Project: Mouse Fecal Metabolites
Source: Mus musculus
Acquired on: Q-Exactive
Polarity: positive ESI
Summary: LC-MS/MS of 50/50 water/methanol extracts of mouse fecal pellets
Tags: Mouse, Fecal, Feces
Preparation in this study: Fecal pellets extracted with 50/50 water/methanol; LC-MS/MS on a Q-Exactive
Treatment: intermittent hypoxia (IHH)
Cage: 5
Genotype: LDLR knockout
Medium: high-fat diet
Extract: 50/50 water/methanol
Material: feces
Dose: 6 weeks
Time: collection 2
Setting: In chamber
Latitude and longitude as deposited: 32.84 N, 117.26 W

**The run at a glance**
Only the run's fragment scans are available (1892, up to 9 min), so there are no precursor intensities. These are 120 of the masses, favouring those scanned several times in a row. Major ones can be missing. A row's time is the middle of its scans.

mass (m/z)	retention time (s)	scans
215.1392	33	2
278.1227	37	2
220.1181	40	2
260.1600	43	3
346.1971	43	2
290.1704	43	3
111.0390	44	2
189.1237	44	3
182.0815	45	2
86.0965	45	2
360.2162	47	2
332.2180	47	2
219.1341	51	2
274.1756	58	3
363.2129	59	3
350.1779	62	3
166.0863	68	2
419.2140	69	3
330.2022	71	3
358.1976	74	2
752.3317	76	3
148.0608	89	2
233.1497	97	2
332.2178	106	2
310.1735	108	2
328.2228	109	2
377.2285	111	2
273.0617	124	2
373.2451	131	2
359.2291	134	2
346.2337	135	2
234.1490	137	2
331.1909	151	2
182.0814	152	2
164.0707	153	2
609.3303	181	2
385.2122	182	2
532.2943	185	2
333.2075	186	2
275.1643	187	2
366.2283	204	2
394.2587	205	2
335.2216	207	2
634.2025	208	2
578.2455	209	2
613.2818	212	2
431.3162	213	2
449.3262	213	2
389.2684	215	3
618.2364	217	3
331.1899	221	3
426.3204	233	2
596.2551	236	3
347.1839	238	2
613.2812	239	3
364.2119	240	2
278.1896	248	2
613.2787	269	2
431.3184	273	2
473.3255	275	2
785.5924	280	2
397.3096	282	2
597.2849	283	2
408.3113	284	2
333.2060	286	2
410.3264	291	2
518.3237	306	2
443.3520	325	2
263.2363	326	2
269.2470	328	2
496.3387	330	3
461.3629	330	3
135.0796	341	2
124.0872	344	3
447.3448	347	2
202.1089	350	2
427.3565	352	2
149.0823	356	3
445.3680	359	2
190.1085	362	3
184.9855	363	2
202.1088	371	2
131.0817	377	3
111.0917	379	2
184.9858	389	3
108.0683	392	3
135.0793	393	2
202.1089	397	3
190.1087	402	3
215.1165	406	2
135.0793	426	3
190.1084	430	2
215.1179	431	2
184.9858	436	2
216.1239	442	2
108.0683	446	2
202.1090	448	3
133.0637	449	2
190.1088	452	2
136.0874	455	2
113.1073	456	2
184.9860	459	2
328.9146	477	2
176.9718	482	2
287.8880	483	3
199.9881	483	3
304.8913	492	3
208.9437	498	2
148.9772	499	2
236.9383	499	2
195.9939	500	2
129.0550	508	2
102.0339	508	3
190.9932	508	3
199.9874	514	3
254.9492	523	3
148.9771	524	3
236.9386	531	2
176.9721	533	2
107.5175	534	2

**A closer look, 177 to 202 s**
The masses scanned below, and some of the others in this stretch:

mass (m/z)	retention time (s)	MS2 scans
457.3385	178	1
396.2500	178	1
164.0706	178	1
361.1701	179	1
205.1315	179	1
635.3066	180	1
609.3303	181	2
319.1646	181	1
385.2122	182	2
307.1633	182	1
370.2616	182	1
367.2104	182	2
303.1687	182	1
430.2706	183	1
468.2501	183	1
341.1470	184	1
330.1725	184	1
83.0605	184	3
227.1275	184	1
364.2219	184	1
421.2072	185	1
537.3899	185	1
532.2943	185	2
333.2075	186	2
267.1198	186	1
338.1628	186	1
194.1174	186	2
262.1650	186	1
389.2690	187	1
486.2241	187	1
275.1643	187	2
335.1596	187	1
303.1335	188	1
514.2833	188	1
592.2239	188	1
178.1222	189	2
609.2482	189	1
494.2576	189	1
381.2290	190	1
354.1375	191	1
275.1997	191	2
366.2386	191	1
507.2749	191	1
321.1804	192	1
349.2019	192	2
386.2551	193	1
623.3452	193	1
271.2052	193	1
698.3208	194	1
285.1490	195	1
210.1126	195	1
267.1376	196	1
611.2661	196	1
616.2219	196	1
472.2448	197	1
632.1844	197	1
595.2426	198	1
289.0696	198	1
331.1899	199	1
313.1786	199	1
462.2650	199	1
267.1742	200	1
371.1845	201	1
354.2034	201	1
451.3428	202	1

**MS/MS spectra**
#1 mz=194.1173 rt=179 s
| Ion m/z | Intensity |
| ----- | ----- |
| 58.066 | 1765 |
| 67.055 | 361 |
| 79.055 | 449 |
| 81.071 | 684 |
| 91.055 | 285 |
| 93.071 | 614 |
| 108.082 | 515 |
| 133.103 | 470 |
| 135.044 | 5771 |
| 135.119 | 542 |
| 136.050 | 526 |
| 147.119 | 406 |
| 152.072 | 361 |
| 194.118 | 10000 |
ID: Composition C11H16NO2+; not identified further. Confidence 1.00.
Peak assignments:
m/z 58.066 C3H8N+
m/z 67.055 C5H7+
m/z 79.055 C6H7+
m/z 81.071 C6H9+
m/z 91.055 C7H7+
m/z 93.071 C7H9+
m/z 108.082 C7H10N+ (C4H6O2 lost)
m/z 135.044 C8H7O2+ (C3H9N lost)
m/z 194.118 C11H16NO2+ (precursor)

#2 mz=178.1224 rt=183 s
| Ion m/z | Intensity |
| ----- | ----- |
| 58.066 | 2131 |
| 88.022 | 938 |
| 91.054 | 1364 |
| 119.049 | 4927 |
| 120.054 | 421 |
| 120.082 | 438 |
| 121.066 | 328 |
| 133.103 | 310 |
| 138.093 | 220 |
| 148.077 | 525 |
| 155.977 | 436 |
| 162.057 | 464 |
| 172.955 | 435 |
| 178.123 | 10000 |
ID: C11H16NO+; most likely C11H15NO as [M+H]+. No structure assigned. This scan alone may not settle the call. Confidence 0.91.
Peak assignments:
m/z 58.066 C3H8N+
m/z 91.054 C7H7+ (C4H9NO lost)
m/z 119.049 C8H7O+ (C3H9N lost)
m/z 121.066 C8H9O+ (C3H7N lost)
m/z 178.123 C11H16NO+ (precursor)

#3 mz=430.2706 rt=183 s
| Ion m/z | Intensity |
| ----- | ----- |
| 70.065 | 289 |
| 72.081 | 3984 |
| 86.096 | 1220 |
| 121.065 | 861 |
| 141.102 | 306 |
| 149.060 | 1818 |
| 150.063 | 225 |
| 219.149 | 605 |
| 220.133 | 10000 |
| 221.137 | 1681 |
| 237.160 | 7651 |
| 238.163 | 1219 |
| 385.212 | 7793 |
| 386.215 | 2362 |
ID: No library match. Tentative formulas, best first: C24H36N3O4+ 0.12. Losses from the precursor: C2H7N to 385.212. Fragments with one fitting formula: 86.096 C5H12N+, 72.081 C4H10N+.

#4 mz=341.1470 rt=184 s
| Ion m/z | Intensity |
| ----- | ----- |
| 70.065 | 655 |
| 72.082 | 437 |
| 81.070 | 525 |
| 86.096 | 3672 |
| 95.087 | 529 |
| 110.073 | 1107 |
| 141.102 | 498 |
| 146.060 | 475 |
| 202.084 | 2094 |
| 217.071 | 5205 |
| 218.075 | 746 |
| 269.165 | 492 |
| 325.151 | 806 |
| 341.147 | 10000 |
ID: Ion formula probably C17H22N2NaO4+. This scan alone may not settle the call. Confidence 0.75.
Peak assignments:
m/z 70.065 C4H8N+
m/z 72.082 C4H10N+
m/z 81.070 C6H9+
m/z 86.096 C5H12N+
m/z 95.087 C7H11+
m/z 141.102 C7H13N2O+
m/z 146.060 C9H8NO+
m/z 202.084 C10H13NNaO2+
m/z 217.071 C10H12NNaO3+•
m/z 341.147 C17H22N2NaO4+ (precursor)

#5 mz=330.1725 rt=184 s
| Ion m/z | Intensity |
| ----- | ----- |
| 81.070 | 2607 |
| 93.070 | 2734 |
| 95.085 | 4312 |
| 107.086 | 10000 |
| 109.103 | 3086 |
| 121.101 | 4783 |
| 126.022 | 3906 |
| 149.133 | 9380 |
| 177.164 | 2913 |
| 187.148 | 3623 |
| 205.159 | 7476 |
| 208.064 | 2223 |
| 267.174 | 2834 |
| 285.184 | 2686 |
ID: Ion formula probably C16H28NO4S+. This scan alone may not settle the call. Confidence 0.76.
Peak assignments:
m/z 81.070 C6H9+
m/z 93.070 C7H9+
m/z 95.085 C7H11+
m/z 107.086 C8H11+
m/z 121.101 C9H13+
m/z 126.022 C2H8NO3S+
m/z 149.133 C11H17+
m/z 177.164 C13H21+
m/z 187.148 C14H19+
m/z 205.159 C14H21O+
m/z 208.064 C7H14NO4S+

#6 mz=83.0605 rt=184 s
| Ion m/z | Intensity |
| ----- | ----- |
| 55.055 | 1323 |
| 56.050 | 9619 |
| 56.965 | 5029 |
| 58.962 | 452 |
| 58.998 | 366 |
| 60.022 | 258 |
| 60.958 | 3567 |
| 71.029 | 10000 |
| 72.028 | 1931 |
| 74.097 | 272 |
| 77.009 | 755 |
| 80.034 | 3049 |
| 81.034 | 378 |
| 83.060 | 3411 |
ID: Composition C4H7N2+; not identified further. This scan alone may not settle the call. Much of the strong signal is not assigned to this ion.

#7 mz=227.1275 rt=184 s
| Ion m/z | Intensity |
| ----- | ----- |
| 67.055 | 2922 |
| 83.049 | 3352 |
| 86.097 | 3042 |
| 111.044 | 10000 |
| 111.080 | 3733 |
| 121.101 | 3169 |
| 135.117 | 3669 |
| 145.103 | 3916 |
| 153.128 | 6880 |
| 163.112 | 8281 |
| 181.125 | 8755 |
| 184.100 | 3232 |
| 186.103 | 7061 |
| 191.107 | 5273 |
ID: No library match. No confident formula. Losses from the precursor: 2 H2O to 191.107, CH2O2 + H2O to 163.112, C2H2O3 to 153.128. Fragments with one fitting formula: 135.117 C10H15+, 121.101 C9H13+, 86.097 C5H12N+, 67.055 C5H7+.

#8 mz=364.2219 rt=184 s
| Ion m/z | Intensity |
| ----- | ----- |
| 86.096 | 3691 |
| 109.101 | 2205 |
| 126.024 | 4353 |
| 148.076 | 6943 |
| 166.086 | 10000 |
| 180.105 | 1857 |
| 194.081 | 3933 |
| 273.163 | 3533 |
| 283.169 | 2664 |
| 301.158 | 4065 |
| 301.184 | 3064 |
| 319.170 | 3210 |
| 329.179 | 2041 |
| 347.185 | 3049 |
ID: Ion formula probably C19H30N3O4+. This scan alone may not settle the call. Confidence 0.76.
Peak assignments:
m/z 86.096 C5H12N+
m/z 109.101 C8H13+
m/z 148.076 C9H10NO+
m/z 166.086 C9H12NO2+
m/z 194.081 C10H12NO3+

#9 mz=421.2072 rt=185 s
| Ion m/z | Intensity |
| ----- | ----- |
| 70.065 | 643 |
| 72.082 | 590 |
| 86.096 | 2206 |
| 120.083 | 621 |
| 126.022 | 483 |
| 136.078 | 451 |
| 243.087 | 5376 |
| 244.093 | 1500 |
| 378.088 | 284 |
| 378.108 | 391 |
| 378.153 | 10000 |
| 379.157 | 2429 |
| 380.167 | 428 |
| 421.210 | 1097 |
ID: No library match. No confident formula. Fragments with one fitting formula: 86.096 C5H12N+, 72.082 C4H10N+, 70.065 C4H8N+.

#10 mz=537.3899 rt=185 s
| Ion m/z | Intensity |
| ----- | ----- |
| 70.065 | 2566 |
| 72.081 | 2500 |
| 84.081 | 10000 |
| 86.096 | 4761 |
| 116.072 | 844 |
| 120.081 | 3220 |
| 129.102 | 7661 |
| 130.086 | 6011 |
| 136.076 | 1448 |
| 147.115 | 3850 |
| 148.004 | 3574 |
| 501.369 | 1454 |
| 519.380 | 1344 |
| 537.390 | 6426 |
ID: C30H53N2O6+; most likely C30H52N2O6 as [M+H]+. No structure assigned. Confidence 0.95. Class: Steroids and steroid derivatives.
Peak assignments:
m/z 70.065 C4H8N+
m/z 72.081 C4H10N+
m/z 84.081 C5H10N+
m/z 86.096 C5H12N+
m/z 116.072 C5H10NO2+
m/z 120.081 C8H10N+
m/z 129.102 C6H13N2O+
m/z 130.086 C6H12NO2+
m/z 136.076 C8H10NO+
m/z 501.369 C30H49N2O4+ (2 H2O lost)
m/z 519.380 C30H51N2O5+ (H2O lost)
m/z 537.390 C30H53N2O6+ (precursor)
Chance of each structure for C30H52N2O6 [M+H]+:
Lys-bMCA, CC(CCC(=O)NC(CCCCN)C(=O)O)C1CCC2C3C(O)C(O)C4CC(O)CCC4(C)C3CCC12C (in silico): 7%
Lys-CA, CC(CCC(=O)NC(CCCCN)C(=O)O)C1CCC2C3C(O)CC4CC(O)CCC4(C)C3CC(O)C12C: 5%
none of these: 88%

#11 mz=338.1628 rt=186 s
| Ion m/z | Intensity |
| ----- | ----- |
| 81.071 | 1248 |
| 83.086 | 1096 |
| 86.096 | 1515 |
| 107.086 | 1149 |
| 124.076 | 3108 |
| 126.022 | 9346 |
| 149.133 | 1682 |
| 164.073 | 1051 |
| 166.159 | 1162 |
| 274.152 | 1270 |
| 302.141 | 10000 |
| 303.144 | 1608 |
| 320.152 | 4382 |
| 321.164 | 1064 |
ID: C14H28NO6S+; most likely C14H27NO6S as [M+H]+. No structure assigned. Confidence 0.92.
Peak assignments:
m/z 81.071 C6H9+
m/z 83.086 C6H11+
m/z 86.096 C5H12N+
m/z 107.086 C8H11+
m/z 124.076 C7H10NO+
m/z 126.022 C2H8NO3S+
m/z 149.133 C11H17+
m/z 164.073 C6H14NO2S+
m/z 166.159 C11H20N+
m/z 302.141 C14H24NO4S+ (2 H2O lost)
m/z 320.152 C14H26NO5S+ (H2O lost)
Chance of each structure for C14H27NO6S [M+H]+:
O=C(O)CCCCCCCCCCC(=O)NCCS(=O)(=O)O (in silico): 18%
none of these: 82%

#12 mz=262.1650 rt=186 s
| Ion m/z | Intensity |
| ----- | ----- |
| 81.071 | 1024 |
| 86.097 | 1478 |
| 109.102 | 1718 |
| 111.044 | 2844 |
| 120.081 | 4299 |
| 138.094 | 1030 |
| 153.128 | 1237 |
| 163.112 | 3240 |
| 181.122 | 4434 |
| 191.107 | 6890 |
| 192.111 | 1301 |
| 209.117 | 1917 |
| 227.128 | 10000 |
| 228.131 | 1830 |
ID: Composition C12H24NO5+; not identified further. Confidence 1.00.
Peak assignments:
m/z 81.071 C6H9+
m/z 109.102 C8H13+
m/z 111.044 C6H7O2+
m/z 153.128 C10H17O+
m/z 163.112 C11H15O+
m/z 181.122 C11H17O2+
m/z 191.107 C12H15O2+
m/z 209.117 C12H17O3+ (2 H2O + NH3 lost)
m/z 227.128 C12H19O4+ (H2O + NH3 lost)

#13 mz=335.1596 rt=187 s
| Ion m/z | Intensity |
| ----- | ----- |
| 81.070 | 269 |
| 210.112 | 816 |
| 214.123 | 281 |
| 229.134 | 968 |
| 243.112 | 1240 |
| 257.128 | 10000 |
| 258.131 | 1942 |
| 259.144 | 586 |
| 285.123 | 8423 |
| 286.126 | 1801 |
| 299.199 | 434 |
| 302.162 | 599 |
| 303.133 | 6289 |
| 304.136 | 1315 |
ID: C17H23N2O5+; most likely C17H22N2O5 as [M+H]+. No structure assigned. Confidence 0.98.
Peak assignments:
m/z 210.112 C11H16NO3+
m/z 229.134 C14H17N2O+
m/z 243.112 C14H15N2O2+ (C3H8O3 lost)
m/z 257.128 C15H17N2O2+ (C2H6O3 lost)
m/z 259.144 C15H19N2O2+ (C2H4O3 lost)
m/z 285.123 C16H17N2O3+
m/z 303.133 C16H19N2O4+ (CH4O lost)

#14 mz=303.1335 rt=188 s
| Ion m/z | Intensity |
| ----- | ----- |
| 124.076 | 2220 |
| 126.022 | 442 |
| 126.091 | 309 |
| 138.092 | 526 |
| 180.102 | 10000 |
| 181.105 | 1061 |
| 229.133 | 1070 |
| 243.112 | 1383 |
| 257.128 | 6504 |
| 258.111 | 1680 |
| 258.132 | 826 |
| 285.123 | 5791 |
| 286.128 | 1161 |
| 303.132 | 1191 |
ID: Composition C16H19N2O4+; not identified further. Confidence 0.99.
Peak assignments:
m/z 124.076 C7H10NO+
m/z 138.092 C8H12NO+
m/z 180.102 C10H14NO2+
m/z 229.133 C14H17N2O+ (C2H2O3 lost)
m/z 243.112 C14H15N2O2+ (C2H4O2 lost)
m/z 257.128 C15H17N2O2+ (CH2O2 lost)
m/z 258.111 C15H16NO3+ (CH3NO lost)
m/z 285.123 C16H17N2O3+ (H2O lost)
m/z 303.132 C16H19N2O4+ (precursor)

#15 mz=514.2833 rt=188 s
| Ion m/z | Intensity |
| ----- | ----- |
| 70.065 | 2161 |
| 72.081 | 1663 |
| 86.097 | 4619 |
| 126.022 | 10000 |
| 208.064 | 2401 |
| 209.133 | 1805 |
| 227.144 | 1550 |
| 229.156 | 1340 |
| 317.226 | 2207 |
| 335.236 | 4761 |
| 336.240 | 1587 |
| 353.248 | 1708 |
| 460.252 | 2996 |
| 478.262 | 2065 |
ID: C26H44NO7S+; most likely C26H43NO7S as [M+H]+. No structure assigned. Confidence 0.91. Class: Steroids and steroid derivatives.
Peak assignments:
m/z 70.065 C4H8N+
m/z 72.081 C4H10N+
m/z 86.097 C5H12N+
m/z 126.022 C2H8NO3S+
m/z 208.064 C7H14NO4S+
m/z 209.133 C16H17+
m/z 227.144 C16H19O+
m/z 317.226 C24H29+
m/z 335.236 C24H31O+
m/z 353.248 C24H33O2+
m/z 460.252 C26H38NO4S+ (3 H2O lost)
m/z 478.262 C26H40NO5S+ (2 H2O lost)
Chance of each structure for C26H43NO7S [M+H]+:
7-oxo-taurodeoxycholate, CC(CCC(=O)NCCS(=O)(=O)O)C1CCC2C3C(=O)CC4CC(O)CCC4(C)C3CC(O)C12C: 18%
CC(CCC(=O)NCCS(=O)(=O)O)C1CCC2C3C(=O)C(O)C4CC(O)CCC4(C)C3CCC12C (in silico): 4%
CC(CCC(=O)NCCS(=O)(=O)O)C1CC(O)C2=C3CCC4CC(O)CCC4(C)C3CC(O)C21C (in silico): 3%
none of these: 75%

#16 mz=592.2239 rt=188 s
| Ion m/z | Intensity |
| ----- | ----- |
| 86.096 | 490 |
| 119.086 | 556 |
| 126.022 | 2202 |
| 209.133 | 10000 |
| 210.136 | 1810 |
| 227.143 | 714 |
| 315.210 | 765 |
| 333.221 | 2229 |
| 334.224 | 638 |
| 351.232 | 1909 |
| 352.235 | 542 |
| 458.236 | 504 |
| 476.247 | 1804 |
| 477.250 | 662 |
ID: Composition C26H42NO10S2+; not identified further. Confidence 0.90. Class: Steroids and steroid derivatives.
Peak assignments:
m/z 86.096 C5H12N+
m/z 119.086 C9H11+
m/z 126.022 C2H8NO3S+
m/z 209.133 C16H17+
m/z 227.143 C16H19O+
m/z 315.210 C24H27+
m/z 333.221 C24H29O+
m/z 351.232 C24H31O2+

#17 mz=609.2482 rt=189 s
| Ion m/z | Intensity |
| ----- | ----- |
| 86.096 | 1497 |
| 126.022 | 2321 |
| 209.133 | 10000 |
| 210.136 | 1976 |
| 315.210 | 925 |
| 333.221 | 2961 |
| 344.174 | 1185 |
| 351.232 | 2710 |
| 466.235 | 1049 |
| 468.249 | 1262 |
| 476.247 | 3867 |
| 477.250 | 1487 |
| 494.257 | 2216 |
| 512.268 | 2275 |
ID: C26H45N2O10S2+; most likely C26H41NO10S2 as [M+NH4]+. No structure assigned. Confidence 0.93. Class: Steroids and steroid derivatives.
Peak assignments:
m/z 86.096 C5H12N+
m/z 126.022 C2H8NO3S+
m/z 494.257 C23H44NO6S2+
m/z 512.268 C26H42NO7S+ (H3NO3S lost)

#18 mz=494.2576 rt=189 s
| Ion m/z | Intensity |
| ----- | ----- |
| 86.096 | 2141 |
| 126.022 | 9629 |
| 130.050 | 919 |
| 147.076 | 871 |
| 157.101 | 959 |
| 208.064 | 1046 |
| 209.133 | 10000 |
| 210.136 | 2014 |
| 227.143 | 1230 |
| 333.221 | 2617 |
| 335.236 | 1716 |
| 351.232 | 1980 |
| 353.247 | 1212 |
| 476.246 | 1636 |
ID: Ion formula probably C26H40NO6S+. Confidence 0.53.
Peak assignments:
m/z 86.096 C5H12N+
m/z 126.022 C2H8NO3S+
m/z 130.050 C5H8NO3+
m/z 157.101 C12H13+
m/z 208.064 C7H14NO4S+
m/z 209.133 C16H17+
m/z 227.143 C16H19O+
m/z 333.221 C24H29O+
m/z 335.236 C24H31O+
m/z 351.232 C24H31O2+
m/z 353.247 C24H33O2+
m/z 476.246 C26H38NO5S+ (H2O lost)

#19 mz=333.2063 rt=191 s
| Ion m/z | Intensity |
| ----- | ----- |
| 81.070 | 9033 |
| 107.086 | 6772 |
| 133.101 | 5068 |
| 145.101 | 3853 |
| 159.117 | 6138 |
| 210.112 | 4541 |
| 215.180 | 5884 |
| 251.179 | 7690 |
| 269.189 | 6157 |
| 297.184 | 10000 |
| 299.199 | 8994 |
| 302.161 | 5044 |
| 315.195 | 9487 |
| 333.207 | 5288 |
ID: Composition C20H29O4+; not identified further. Confidence 1.00.
Peak assignments:
m/z 81.070 C6H9+
m/z 107.086 C8H11+
m/z 133.101 C10H13+
m/z 145.101 C11H13+
m/z 159.117 C12H15+
m/z 215.180 C16H23+
m/z 251.179 C19H23+
m/z 269.189 C19H25O+ (CH2O2 + H2O lost)
m/z 297.184 C20H25O2+ (2 H2O lost)
m/z 315.195 C20H27O3+ (H2O lost)
m/z 333.207 C20H29O4+ (precursor)

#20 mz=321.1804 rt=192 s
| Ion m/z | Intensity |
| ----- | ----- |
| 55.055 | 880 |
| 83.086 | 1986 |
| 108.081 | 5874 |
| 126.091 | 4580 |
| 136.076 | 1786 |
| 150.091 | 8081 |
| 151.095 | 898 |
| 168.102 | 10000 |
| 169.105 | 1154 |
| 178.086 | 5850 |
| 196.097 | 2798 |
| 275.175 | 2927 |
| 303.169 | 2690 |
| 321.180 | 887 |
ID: Composition C17H25N2O4+; not identified further. Confidence 1.00.
Peak assignments:
m/z 55.055 C4H7+
m/z 83.086 C6H11+
m/z 108.081 C7H10N+
m/z 126.091 C7H12NO+
m/z 136.076 C8H10NO+
m/z 150.091 C9H12NO+
m/z 168.102 C9H14NO2+
m/z 178.086 C10H12NO2+
m/z 196.097 C10H14NO3+
m/z 275.175 C16H23N2O2+ (CH2O2 lost)
m/z 303.169 C17H23N2O3+ (H2O lost)
m/z 321.180 C17H25N2O4+ (precursor)

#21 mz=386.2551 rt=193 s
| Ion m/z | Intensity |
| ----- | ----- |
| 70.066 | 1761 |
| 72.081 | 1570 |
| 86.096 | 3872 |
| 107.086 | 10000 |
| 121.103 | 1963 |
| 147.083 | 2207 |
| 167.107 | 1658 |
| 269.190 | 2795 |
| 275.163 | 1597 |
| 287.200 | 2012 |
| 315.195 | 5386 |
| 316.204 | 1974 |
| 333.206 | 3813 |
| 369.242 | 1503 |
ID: Composition C20H36NO6+; not identified further. Confidence 0.98. Class: Prenol lipids.
Peak assignments:
m/z 107.086 C8H11+
m/z 167.107 C10H15O2+
m/z 269.190 C19H25O+
m/z 275.163 C17H23O3+
m/z 287.200 C19H27O2+
m/z 315.195 C20H27O3+
m/z 316.204 C20H28O3+•
m/z 333.206 C20H29O4+ (2 H2O + NH3 lost)

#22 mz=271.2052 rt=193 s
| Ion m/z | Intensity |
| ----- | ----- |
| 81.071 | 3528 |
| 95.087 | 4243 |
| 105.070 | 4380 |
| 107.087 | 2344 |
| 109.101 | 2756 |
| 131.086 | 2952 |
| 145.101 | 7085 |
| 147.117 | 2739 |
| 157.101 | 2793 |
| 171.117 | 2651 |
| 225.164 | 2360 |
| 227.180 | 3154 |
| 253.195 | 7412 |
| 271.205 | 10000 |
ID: Precursor ion composition C19H27O+; no structure assigned.
Peak assignments:
m/z 81.071 C6H9+
m/z 95.087 C7H11+
m/z 105.070 C8H9+
m/z 107.087 C8H11+
m/z 109.101 C8H13+
m/z 131.086 C10H11+
m/z 145.101 C11H13+
m/z 147.117 C11H15+
m/z 157.101 C12H13+
m/z 171.117 C13H15+
m/z 225.164 C17H21+ (C2H6O lost)
m/z 227.180 C17H23+ (C2H4O lost)
m/z 253.195 C19H25+ (H2O lost)
m/z 271.205 C19H27O+ (precursor)

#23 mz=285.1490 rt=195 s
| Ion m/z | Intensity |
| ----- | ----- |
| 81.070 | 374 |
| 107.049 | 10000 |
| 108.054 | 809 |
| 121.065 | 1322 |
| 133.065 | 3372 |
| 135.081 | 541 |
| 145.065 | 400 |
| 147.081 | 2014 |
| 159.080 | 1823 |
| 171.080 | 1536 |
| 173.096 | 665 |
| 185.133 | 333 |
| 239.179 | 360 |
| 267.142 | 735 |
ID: Composition C18H21O3+; not identified further. Confidence 1.00.
Peak assignments:
m/z 107.049 C7H7O+
m/z 121.065 C8H9O+
m/z 133.065 C9H9O+
m/z 135.081 C9H11O+
m/z 145.065 C10H9O+
m/z 147.081 C10H11O+
m/z 159.080 C11H11O+
m/z 171.080 C12H11O+
m/z 173.096 C12H13O+

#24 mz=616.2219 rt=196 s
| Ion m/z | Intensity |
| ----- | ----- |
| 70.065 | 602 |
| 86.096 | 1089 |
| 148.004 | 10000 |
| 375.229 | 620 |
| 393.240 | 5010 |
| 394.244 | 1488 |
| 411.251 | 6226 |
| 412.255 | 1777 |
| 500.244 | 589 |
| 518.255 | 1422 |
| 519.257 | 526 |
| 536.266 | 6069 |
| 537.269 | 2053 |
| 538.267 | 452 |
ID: C26H43NNaO10S2+; most likely C26H43NO10S2 as [M+Na]+. No structure assigned. Confidence 0.99. Class: Steroids and steroid derivatives.
Peak assignments:
m/z 70.065 C4H8N+
m/z 86.096 C5H12N+
m/z 411.251 C24H36NaO4+
m/z 518.255 C26H41NNaO6S+ (H2O4S lost)
m/z 536.266 C26H43NNaO7S+ (SO3 lost)
Chance of each structure for C26H43NO10S2 [M+Na]+:
CC(CCC(=O)NCCS(=O)(=O)O)C1CCC2C3C(=O)CC4CC(OS(=O)(=O)O)CCC4(C)C3CC(O)C12C (in silico): 7%
CC(CCC(=O)NCCS(=O)(=O)O)C1CCC2C3C(OS(=O)(=O)O)CC4CC(=O)CCC4(C)C3CC(O)C12C (in silico): 4%
none of these: 89%

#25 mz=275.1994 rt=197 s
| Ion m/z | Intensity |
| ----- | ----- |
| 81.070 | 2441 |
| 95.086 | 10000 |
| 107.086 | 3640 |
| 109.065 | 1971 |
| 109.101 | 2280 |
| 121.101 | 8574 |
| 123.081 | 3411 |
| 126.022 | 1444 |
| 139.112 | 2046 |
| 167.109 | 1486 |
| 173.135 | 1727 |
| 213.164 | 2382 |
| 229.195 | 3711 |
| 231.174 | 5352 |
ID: Composition C18H27O2+; not identified further. Confidence 1.00.
Peak assignments:
m/z 81.070 C6H9+
m/z 95.086 C7H11+
m/z 107.086 C8H11+
m/z 109.065 C7H9O+
m/z 109.101 C8H13+
m/z 121.101 C9H13+
m/z 123.081 C8H11O+
m/z 139.112 C9H15O+
m/z 213.164 C16H21+ (C2H6O2 lost)
m/z 229.195 C17H25+ (CH2O2 lost)
m/z 231.174 C16H23O+ (C2H4O lost)

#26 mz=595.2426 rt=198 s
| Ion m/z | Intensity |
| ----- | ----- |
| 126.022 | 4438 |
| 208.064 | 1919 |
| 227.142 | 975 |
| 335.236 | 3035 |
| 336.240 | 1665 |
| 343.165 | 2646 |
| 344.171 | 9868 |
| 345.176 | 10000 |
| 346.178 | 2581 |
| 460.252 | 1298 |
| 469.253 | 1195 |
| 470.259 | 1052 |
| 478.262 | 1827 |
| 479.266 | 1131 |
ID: Composition C26H44NO10S2+; not identified further. Confidence 0.98. Class: Steroids and steroid derivatives. What was isolated is the M+1 isotope of that ion.

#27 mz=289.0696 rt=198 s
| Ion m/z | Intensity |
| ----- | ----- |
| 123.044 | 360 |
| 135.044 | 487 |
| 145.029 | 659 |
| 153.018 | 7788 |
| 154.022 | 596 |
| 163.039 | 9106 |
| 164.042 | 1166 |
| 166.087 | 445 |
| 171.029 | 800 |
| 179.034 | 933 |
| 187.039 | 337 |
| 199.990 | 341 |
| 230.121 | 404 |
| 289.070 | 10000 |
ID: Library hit: Eriodictyol; C15H12O6; [M+H]+; O=C1CC(c2ccc(O)c(O)c2)Oc2cc(O)cc(O)c21. Ambiguous: 3-(3,4-Dihydroxyphenyl)-1-(2,4,6-trihydroxyphenyl)prop-2-en-1-one (O=C(C=Cc1ccc(O)c(O)c1)c1c(O)cc(O)cc1O) fits too. Compound class: Phenylpropanoids and polyketides / Flavonoids.
Peak assignments:
m/z 123.044 C7H7O2+
m/z 135.044 C8H7O2+
m/z 145.029 C9H5O2+
m/z 153.018 C7H5O4+
m/z 163.039 C9H7O3+
m/z 171.029 C7H7O5+
m/z 179.034 C9H7O4+
m/z 187.039 C11H7O3+
m/z 289.070 C15H13O6+ (precursor)

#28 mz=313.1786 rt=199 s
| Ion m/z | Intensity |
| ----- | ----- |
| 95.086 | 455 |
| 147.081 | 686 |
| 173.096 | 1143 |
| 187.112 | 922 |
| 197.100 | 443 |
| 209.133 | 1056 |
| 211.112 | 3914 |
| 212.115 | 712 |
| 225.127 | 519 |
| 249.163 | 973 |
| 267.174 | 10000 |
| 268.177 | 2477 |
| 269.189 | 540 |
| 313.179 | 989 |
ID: Composition C20H25O3+; not identified further. Confidence 1.00.
Peak assignments:
m/z 95.086 C7H11+
m/z 147.081 C10H11O+
m/z 173.096 C12H13O+
m/z 187.112 C13H15O+
m/z 209.133 C16H17+
m/z 211.112 C15H15O+
m/z 225.127 C16H17O+ (C4H8O2 lost)
m/z 249.163 C19H21+ (CH2O2 + H2O lost)
m/z 267.174 C19H23O+ (CH2O2 lost)
m/z 269.189 C19H25O+ (CO2 lost)
m/z 313.179 C20H25O3+ (precursor)

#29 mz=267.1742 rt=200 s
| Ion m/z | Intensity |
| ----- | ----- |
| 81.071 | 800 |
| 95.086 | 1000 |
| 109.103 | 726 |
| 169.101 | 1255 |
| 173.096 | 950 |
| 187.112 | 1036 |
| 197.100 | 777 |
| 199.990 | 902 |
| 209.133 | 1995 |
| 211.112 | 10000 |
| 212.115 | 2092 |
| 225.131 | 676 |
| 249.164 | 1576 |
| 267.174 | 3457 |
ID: Composition C19H23O+; not identified further. Confidence 0.99.
Peak assignments:
m/z 81.071 C6H9+
m/z 95.086 C7H11+
m/z 169.101 C13H13+ (C6H10O lost)
m/z 173.096 C12H13O+ (C7H10 lost)
m/z 187.112 C13H15O+ (C6H8 lost)
m/z 209.133 C16H17+ (C3H6O lost)
m/z 211.112 C15H15O+ (C4H8 lost)
m/z 249.164 C19H21+ (H2O lost)
m/z 267.174 C19H23O+ (precursor)

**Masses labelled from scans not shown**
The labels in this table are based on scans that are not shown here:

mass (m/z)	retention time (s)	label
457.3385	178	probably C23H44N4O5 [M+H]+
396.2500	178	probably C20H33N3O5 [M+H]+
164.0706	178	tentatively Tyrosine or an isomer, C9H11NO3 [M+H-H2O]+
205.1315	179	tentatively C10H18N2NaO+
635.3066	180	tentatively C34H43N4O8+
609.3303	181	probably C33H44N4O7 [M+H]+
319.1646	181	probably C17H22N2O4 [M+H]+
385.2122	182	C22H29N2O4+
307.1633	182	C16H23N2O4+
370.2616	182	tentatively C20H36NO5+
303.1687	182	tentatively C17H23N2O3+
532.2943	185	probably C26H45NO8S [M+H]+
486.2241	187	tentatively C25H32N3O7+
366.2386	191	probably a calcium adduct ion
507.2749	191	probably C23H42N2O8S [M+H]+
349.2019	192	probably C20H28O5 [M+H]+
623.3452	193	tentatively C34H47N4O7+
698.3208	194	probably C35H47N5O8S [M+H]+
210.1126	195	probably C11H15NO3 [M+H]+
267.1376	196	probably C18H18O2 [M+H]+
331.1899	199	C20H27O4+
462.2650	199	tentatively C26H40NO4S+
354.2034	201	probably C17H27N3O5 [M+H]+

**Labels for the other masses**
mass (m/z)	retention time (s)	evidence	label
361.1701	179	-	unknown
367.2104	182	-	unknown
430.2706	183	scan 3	unknown
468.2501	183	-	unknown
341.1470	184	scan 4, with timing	probably [M+Na]+ of the molecule that gives 319.1646 (C17H22N2O4)
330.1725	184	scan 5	tentatively C16H28NO4S+
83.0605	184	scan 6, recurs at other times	probably C4H7N2+ (the spectrum may be mixed) (perhaps background, or a peak's tail)
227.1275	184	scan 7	unknown
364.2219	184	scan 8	tentatively C19H30N3O4+
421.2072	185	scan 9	unknown
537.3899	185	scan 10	probably C30H52N2O6 [M+H]+
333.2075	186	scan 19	C20H29O4+
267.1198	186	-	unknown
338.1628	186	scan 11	probably C14H27NO6S [M+H]+
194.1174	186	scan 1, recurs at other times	C11H16NO2+ (perhaps background, or a peak's tail)
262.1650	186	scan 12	C12H24NO5+
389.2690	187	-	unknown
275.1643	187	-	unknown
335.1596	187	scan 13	probably C17H22N2O5 [M+H]+
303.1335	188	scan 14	C16H19N2O4+
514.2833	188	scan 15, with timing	probably [M+H-H2O]+ of the molecule that gives 532.2943 (C26H45NO8S)
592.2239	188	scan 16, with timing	probably [M+H]+ of the molecule that gives 609.2482 (C26H41NO10S2)
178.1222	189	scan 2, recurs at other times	probably C11H15NO [M+H]+ (perhaps background, or a peak's tail)
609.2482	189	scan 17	probably C26H41NO10S2 [M+NH4]+
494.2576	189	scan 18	tentatively C26H40NO6S+
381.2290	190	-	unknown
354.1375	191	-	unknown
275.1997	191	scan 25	C18H27O2+
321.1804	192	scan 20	C17H25N2O4+
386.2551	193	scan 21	C20H36NO6+
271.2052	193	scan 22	C19H27O+
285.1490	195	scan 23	C18H21O3+
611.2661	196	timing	probably [M+NH4]+ of the molecule that gives 616.2219 (C26H43NO10S2)
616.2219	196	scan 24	probably C26H43NO10S2 [M+Na]+
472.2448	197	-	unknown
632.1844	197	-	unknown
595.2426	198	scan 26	perhaps an isotope peak of C26H44NO10S2+
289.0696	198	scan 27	putatively Eriodictyol or an isomer, C15H12O6 [M+H]+
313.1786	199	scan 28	C20H25O3+
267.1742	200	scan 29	C19H23O+
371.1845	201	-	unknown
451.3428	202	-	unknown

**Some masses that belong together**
- At 181 s, 2 masses probably come from one molecule, C17H22N2O4: 319.1646 [M+H]+ and 341.1470 [M+Na]+.
- At 185 s, 2 masses probably come from one molecule, C26H45NO8S: 532.2943 [M+H]+ and 514.2833 [M+H-H2O]+.
- At 189 s, 2 masses probably come from one molecule, C26H41NO10S2: 609.2482 [M+NH4]+ and 592.2239 [M+H]+.
- At 196 s, 2 masses probably come from one molecule, C26H43NO10S2: 616.2219 [M+Na]+ and 611.2661 [M+NH4]+.